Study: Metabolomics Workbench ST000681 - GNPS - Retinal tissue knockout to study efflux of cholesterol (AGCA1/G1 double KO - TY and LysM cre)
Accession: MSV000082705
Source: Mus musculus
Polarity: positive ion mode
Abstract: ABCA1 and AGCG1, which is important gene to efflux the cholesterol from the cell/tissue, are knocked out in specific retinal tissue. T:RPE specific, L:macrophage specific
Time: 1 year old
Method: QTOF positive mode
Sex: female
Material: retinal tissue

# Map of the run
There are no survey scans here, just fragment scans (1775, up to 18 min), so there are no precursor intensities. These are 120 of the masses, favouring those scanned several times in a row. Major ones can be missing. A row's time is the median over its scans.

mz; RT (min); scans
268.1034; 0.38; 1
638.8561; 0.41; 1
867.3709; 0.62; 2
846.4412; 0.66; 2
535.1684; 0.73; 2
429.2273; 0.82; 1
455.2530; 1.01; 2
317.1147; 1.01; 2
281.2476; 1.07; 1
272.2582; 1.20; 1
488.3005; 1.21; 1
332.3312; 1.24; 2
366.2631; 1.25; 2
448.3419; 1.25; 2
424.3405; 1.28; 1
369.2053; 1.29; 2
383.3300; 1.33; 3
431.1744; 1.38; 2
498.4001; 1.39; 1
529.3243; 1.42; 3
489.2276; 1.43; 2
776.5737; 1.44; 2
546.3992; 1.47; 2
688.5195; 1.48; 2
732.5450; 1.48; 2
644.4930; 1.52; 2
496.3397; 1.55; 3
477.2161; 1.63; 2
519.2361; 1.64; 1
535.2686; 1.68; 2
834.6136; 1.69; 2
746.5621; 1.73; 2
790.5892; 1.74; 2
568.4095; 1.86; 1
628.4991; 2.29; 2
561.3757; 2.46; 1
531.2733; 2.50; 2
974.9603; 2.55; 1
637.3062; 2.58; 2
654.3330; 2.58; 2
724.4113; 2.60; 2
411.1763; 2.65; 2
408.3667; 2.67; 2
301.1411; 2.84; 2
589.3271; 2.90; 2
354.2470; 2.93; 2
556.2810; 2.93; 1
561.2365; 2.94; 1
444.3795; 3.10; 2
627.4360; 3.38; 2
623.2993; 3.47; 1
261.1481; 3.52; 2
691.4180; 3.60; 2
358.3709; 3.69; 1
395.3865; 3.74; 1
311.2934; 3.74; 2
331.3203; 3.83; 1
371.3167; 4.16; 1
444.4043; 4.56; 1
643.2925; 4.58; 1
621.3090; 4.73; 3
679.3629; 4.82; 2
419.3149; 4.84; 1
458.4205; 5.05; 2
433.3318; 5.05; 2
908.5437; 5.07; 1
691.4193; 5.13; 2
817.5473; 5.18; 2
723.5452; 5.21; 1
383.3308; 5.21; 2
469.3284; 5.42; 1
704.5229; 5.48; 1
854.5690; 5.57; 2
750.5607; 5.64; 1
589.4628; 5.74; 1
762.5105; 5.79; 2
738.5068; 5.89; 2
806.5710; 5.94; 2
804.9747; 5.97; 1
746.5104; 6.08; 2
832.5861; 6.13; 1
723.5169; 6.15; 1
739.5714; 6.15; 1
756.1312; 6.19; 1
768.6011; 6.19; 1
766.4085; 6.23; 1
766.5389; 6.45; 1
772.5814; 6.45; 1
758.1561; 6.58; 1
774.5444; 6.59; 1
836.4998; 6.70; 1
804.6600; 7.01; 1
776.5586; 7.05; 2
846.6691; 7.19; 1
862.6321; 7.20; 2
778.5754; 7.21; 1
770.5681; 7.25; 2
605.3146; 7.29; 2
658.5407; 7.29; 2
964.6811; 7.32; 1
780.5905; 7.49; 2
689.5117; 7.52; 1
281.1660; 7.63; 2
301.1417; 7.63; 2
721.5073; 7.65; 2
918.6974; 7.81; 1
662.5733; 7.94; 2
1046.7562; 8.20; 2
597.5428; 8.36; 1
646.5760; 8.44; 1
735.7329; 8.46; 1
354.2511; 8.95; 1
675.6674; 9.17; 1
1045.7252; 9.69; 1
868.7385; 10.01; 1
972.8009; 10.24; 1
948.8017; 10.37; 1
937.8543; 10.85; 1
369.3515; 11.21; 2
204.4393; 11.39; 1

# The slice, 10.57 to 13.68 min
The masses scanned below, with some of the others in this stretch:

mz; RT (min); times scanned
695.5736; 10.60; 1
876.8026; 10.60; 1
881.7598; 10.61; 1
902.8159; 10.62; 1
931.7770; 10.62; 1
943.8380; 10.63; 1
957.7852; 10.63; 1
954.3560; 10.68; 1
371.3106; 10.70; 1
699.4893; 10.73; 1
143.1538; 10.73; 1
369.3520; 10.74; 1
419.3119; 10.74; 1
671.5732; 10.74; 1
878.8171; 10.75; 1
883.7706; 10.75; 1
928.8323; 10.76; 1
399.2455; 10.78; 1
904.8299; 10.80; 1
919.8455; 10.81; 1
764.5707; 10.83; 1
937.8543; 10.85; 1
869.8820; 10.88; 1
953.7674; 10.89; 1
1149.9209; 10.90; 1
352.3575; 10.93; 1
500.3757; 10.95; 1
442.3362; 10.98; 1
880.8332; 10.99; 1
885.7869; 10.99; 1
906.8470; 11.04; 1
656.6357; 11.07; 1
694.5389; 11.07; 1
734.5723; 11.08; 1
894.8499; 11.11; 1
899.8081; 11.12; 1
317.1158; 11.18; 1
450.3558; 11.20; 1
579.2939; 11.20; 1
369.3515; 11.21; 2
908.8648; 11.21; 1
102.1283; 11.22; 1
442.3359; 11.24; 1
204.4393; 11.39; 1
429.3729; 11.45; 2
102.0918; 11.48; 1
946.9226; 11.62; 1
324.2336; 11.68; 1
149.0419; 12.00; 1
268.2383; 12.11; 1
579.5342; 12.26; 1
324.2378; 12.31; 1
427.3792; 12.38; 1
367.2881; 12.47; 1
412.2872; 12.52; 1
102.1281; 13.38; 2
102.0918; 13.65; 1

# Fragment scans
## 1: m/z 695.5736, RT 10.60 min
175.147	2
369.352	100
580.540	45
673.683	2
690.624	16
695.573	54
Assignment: Probably CE 20:4, C47H76O2, as [M+Na]+. Confidence 0.77.

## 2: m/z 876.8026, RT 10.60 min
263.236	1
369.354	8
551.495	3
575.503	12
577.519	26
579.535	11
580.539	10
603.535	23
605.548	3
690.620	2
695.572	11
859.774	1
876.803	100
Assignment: triacylglycerol; TG 52:2; C55H102O6; [M+NH4]+.
Peak assignments: 876.803 C55H106NO6+ precursor | 605.548 C39H73O4+ | 603.535 C39H71O4+ | 579.535 C37H71O4+ | 577.519 C37H69O4+ | 575.503 C37H67O4+ | 369.354 C27H45+

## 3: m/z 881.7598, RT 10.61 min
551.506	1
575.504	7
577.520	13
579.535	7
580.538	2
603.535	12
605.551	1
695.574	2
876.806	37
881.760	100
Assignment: Elutes with scan 2, and together they fit one molecule, C55H102O6, as [M+NH4]+ there and [M+Na]+ here. So this ion is probably C55H102NaO6+.

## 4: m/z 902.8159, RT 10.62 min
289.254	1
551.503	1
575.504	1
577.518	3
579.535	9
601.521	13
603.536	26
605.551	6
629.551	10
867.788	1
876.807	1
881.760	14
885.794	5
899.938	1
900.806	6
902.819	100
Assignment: Ion formula C57H108NO6+; adduct and structure open. Confidence 0.99. Class: Glycerolipids.
Peak assignments: 902.819 C57H108NO6+ precursor | 885.794 C57H105O6+ (NH3 lost) | 876.807 C55H106NO6+ (C2H2 lost) | 867.788 C57H103O5+ (H2O + NH3 lost) | 629.551 C41H73O4+ | 605.551 C39H73O4+ | 603.536 C39H71O4+ | 601.521 C39H69O4+ | 579.535 C37H71O4+ | 577.518 C37H69O4+ | 575.504 C37H67O4+

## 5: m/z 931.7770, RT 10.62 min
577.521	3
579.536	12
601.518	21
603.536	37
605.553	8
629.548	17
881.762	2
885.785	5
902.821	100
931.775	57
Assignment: Tentative composition C59H104NaO6+. This ion alone may not settle the call.

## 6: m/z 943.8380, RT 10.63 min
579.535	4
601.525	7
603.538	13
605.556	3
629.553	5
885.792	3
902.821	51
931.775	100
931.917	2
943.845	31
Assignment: Tentative composition C59H111N2O6+. This ion alone may not settle the call. Much of the strong signal is not assigned to this ion.

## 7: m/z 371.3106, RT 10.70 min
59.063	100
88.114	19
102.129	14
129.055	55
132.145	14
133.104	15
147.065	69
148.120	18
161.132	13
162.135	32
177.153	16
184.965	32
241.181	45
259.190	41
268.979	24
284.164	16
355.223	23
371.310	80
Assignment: Low-mass fragments fit 129.055 C6H9O3+, 102.129 C6H16N+.

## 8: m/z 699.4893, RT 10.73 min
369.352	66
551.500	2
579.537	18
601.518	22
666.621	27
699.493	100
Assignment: A weak lead: PA 34:0, C37H73O8P, [M+Na]+. This scan alone may not settle the call. Confidence 0.64.
Peak assignments: 699.493 C37H73NaO8P+ precursor | 601.518 C37H70NaO4+ (H3PO4 lost) | 579.537 C35H72NaO4+

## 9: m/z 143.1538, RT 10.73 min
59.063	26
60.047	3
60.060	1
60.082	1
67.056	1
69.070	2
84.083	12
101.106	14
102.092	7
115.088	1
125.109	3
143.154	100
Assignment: Tentative composition C8H19N2+. This spectrum alone may not be enough to confirm it.

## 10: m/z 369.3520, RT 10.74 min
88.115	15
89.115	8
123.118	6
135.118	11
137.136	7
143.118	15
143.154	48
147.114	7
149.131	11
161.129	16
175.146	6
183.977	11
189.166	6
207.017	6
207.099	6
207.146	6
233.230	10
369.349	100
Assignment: Low-mass fragments fit 143.154 C8H19N2+, 135.118 C10H15+.

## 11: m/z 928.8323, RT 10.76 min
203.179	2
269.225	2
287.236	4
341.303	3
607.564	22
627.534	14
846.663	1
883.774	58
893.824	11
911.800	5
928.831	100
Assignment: Level 3: TG 56:4 | C59H106O6 | [M+NH4]+. Sum composition; the individual chains are not resolved.
Peak assignments: 928.831 C59H110NO6+ precursor | 893.824 C59H107NO4+• | 883.774 C57H103O6+ (C2H7N lost) | 627.534 C41H71O4+ | 607.564 C39H75O4+ | 287.236 C20H31O+

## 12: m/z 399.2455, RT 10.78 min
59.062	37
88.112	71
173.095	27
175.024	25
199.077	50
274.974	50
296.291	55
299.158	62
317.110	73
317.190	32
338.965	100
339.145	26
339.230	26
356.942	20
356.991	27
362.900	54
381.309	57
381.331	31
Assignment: Low-mass fragments fit 88.112 C5H14N+.

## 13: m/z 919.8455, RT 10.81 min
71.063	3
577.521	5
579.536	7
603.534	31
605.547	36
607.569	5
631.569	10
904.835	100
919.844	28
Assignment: Ion formula C57H111N2O6+; adduct and structure open. This ion alone may not settle the call.

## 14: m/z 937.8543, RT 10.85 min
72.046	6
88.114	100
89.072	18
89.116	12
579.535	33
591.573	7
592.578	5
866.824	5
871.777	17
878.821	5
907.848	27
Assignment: Losses from the precursor: CH2O to 907.848. Low-mass fragments fit 89.072 C3H9N2O+, 72.046 C3H6NO+.

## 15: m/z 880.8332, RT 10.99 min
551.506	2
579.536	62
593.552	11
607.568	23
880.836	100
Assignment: [M+NH4]+ of TG 52:0, C55H106O6 (rule-based lipid annotation). Only the total of carbons and double bonds is known.
Peak assignments: 880.836 C55H110NO6+ precursor | 607.568 C39H75O4+ | 593.552 C38H73O4+ | 579.536 C37H71O4+

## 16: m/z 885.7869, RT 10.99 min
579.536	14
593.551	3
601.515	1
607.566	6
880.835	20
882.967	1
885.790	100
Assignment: Appears at about the same time as scan 15, and together they fit one molecule, C55H106O6, as [M+NH4]+ there and [M+Na]+ here. That would make the ion C55H106NaO6+.
Peak assignments: 885.790 C55H106NaO6+ precursor | 601.515 C37H70NaO4+

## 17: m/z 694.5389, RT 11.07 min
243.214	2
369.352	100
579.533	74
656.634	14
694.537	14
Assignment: Tentative composition C37H77NO8P+. This spectrum alone may not be enough to confirm it. Confidence 0.61.
Peak assignments: 694.537 C37H77NO8P+ precursor | 369.352 C27H45+

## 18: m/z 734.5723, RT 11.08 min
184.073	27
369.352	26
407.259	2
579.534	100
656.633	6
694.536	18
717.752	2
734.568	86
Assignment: Ion C40H81NO8P+, likely [M+H]+ of C40H80NO8P; structure open. Confidence 0.97. Class: Glycerophospholipids.
Peak assignments: 734.568 C40H81NO8P+ precursor | 694.536 C37H77NO8P+ (C3H4 lost) | 579.534 C37H71O4+ | 369.352 C27H45+ | 184.073 C5H15NO4P+

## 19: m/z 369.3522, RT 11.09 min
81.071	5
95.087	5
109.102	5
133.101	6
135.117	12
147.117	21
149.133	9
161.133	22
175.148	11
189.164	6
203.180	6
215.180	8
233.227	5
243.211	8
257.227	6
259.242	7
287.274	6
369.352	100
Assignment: Ion formula C27H45+; adduct and structure open. Confidence 1.00. Class: Steroids and steroid derivatives.
Peak assignments: 369.352 C27H45+ precursor | 287.274 C21H35+ (C6H10 lost) | 259.242 C19H31+ | 257.227 C19H29+ | 243.211 C18H27+ | 233.227 C17H29+ | 215.180 C16H23+ | 203.180 C15H23+ | 189.164 C14H21+ | 175.148 C13H19+ | 161.133 C12H17+ | 149.133 C11H17+ | 147.117 C11H15+ | 135.117 C10H15+ | 133.101 C10H13+ | 109.102 C8H13+ | 95.087 C7H11+

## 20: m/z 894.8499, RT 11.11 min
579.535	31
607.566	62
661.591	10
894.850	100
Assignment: Ion C56H112NO6+, likely [M+NH4]+ of C56H108O6; structure open. Confidence 0.98. Class: Glycerolipids.
Peak assignments: 894.850 C56H112NO6+ precursor | 607.566 C39H75O4+ | 579.535 C37H71O4+

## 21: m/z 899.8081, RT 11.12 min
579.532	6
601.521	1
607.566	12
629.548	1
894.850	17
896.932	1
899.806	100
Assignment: Comes out with scan 20, and together they fit one molecule, C56H108O6, as [M+NH4]+ there and [M+Na]+ here. So this ion is probably C56H108NaO6+.
Peak assignments: 899.806 C56H108NaO6+ precursor | 629.548 C39H74NaO4+

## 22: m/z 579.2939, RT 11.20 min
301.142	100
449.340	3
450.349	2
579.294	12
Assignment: Tentative composition C32H44NaO8+. Confidence 0.68.
Peak assignments: 579.294 C32H44NaO8+ precursor | 301.142 C16H22NaO4+

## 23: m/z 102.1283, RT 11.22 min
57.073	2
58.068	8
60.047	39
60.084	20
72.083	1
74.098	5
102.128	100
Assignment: Tentative composition C6H16N+.

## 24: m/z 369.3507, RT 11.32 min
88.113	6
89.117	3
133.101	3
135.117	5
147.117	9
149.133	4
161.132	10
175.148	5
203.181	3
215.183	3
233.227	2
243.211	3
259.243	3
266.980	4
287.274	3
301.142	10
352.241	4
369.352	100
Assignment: Ion formula C27H45+; adduct and structure open. Confidence 1.00.
Peak assignments: 369.352 C27H45+ precursor | 287.274 C21H35+ (C6H10 lost) | 259.243 C19H31+ | 243.211 C18H27+ | 233.227 C17H29+ | 203.181 C15H23+ | 175.148 C13H19+ | 161.132 C12H17+ | 149.133 C11H17+ | 147.117 C11H15+ | 135.117 C10H15+ | 133.101 C10H13+

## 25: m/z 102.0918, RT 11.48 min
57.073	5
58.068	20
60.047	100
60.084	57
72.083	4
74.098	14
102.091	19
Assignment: Tentative composition C5H12NO+.

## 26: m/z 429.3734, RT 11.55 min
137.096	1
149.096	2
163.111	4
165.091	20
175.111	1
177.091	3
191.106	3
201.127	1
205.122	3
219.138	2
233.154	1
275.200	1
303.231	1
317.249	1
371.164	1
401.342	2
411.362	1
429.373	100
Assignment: Ion formula C29H49O2+; adduct and structure open. Confidence 0.99. Class: Prenol lipids.
Peak assignments: 429.373 C29H49O2+ precursor | 411.362 C29H47O+ (H2O lost) | 401.342 C27H45O2+ (C2H4 lost) | 303.231 C20H31O2+ | 233.154 C15H21O2+ | 219.138 C14H19O2+ | 205.122 C13H17O2+ | 201.127 C14H17O+ | 191.106 C12H15O2+ | 177.091 C11H13O2+ | 175.111 C12H15O+ | 165.091 C10H13O2+ | 163.111 C11H15O+ | 149.096 C10H13O+ | 137.096 C9H13O+

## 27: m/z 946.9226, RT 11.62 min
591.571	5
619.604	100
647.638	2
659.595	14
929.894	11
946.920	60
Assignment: Ion C61H120NO5+, likely [M+NH4]+ of C61H116O5; structure open. Confidence 1.00. Class: Glycerolipids.
Peak assignments: 946.920 C61H120NO5+ precursor | 929.894 C61H117O5+ (NH3 lost) | 619.604 C41H79O3+ | 591.571 C39H75O3+

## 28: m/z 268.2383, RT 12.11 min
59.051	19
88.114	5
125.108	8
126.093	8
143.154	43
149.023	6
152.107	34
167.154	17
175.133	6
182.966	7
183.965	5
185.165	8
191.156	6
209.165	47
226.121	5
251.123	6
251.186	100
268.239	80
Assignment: Losses from the precursor: C3H9N to 209.165. Low-mass fragments fit 143.154 C8H19N2+, 126.093 C7H12NO+, 125.108 C7H13N2+.

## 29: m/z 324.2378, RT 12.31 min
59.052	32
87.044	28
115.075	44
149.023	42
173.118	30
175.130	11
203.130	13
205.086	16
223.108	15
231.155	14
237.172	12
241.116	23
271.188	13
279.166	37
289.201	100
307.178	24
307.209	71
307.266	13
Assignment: Losses from the precursor: H2O + NH3 to 289.201. Low-mass fragments fit 87.044 C4H7O2+.

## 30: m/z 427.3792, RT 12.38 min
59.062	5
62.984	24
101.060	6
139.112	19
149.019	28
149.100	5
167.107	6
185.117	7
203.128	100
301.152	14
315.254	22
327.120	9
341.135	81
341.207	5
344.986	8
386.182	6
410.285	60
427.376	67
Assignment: Ion C26H51O4+, likely [M+H]+ of C26H50O4; structure open.

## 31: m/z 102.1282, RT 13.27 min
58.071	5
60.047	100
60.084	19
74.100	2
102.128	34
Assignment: Tentative composition C6H16N+. Much of the strong signal is not assigned to this ion.

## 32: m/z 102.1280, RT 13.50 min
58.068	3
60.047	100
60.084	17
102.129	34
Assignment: Tentative composition C6H16N+. Much of the strong signal is not assigned to this ion.

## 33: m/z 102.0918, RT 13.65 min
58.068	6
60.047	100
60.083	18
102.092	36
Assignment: Tentative composition C5H12NO+. Much of the strong signal is not assigned to this ion.

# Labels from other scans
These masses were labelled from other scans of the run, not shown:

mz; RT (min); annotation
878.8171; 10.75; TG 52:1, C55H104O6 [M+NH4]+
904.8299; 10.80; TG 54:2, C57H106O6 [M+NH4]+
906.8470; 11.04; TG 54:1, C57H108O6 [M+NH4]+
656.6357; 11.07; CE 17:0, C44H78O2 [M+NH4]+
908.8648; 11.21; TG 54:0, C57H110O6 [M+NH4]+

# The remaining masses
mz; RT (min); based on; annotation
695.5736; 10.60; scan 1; likely CE 20:4, C47H76O2 [M+Na]+
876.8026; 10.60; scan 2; TG 52:2, C55H102O6 [M+NH4]+
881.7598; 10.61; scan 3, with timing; probably [M+Na]+ of the molecule that gives 876.8026 (TG 52:2)
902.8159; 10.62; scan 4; C57H108NO6+
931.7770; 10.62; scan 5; tentatively C59H104NaO6+
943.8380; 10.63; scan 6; tentatively C59H111N2O6+ (the spectrum may be mixed)
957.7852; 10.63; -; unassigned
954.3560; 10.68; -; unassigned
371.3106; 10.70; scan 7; unassigned
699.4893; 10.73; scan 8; tentatively PA 34:0, C37H73O8P [M+Na]+
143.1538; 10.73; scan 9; tentatively C8H19N2+
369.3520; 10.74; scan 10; unassigned
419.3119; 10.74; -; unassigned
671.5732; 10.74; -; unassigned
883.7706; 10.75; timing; probably [M+Na]+ of the molecule that gives 878.8171 (TG 52:1)
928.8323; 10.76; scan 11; TG 56:4, C59H106O6 [M+NH4]+
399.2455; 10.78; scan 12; unassigned
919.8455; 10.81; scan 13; probably C57H111N2O6+
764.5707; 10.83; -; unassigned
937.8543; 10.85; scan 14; unassigned
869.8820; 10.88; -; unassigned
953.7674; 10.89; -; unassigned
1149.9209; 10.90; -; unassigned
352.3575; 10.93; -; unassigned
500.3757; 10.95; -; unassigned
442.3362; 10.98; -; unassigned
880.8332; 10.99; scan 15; TG 52:0, C55H106O6 [M+NH4]+
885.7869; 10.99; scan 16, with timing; probably [M+Na]+ of the molecule that gives 880.8332 (TG 52:0)
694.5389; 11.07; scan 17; tentatively C37H77NO8P+
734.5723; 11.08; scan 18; probably C40H80NO8P [M+H]+
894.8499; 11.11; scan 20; probably C56H108O6 [M+NH4]+
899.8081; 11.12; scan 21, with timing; probably [M+Na]+ of the molecule that gives 894.8499 (C56H108O6)
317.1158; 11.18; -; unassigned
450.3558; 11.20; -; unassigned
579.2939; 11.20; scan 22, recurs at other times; tentatively C32H44NaO8+ (perhaps background, or a peak's tail)
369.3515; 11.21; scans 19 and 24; C27H45+
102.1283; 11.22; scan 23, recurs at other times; tentatively C6H16N+ (perhaps background, or a peak's tail)
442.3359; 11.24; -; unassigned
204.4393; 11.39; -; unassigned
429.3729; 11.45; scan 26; C29H49O2+
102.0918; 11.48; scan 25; tentatively C5H12NO+
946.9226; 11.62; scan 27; probably C61H116O5 [M+NH4]+
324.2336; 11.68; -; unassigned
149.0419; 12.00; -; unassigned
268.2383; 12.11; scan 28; unassigned
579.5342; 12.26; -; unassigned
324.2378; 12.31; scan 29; unassigned
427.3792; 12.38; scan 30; probably C26H50O4 [M+H]+
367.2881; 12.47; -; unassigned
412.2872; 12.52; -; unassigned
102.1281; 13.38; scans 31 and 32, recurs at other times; tentatively C6H16N+ (the spectrum may be mixed) (perhaps background, or a peak's tail)
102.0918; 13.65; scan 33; tentatively C5H12NO+ (the spectrum may be mixed)

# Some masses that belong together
- At 10.60 min, 2 masses probably come from one molecule, TG 52:2 (C55H102O6): 876.8026 [M+NH4]+ and 881.7598 [M+Na]+.
- At 10.75 min, 2 masses probably come from one molecule, TG 52:1 (C55H104O6): 878.8171 [M+NH4]+ and 883.7706 [M+Na]+.
- At 10.99 min, 2 masses probably come from one molecule, TG 52:0 (C55H106O6): 880.8332 [M+NH4]+ and 885.7869 [M+Na]+.
- At 11.11 min, 2 masses probably come from one molecule, C56H108O6: 894.8499 [M+NH4]+ and 899.8081 [M+Na]+.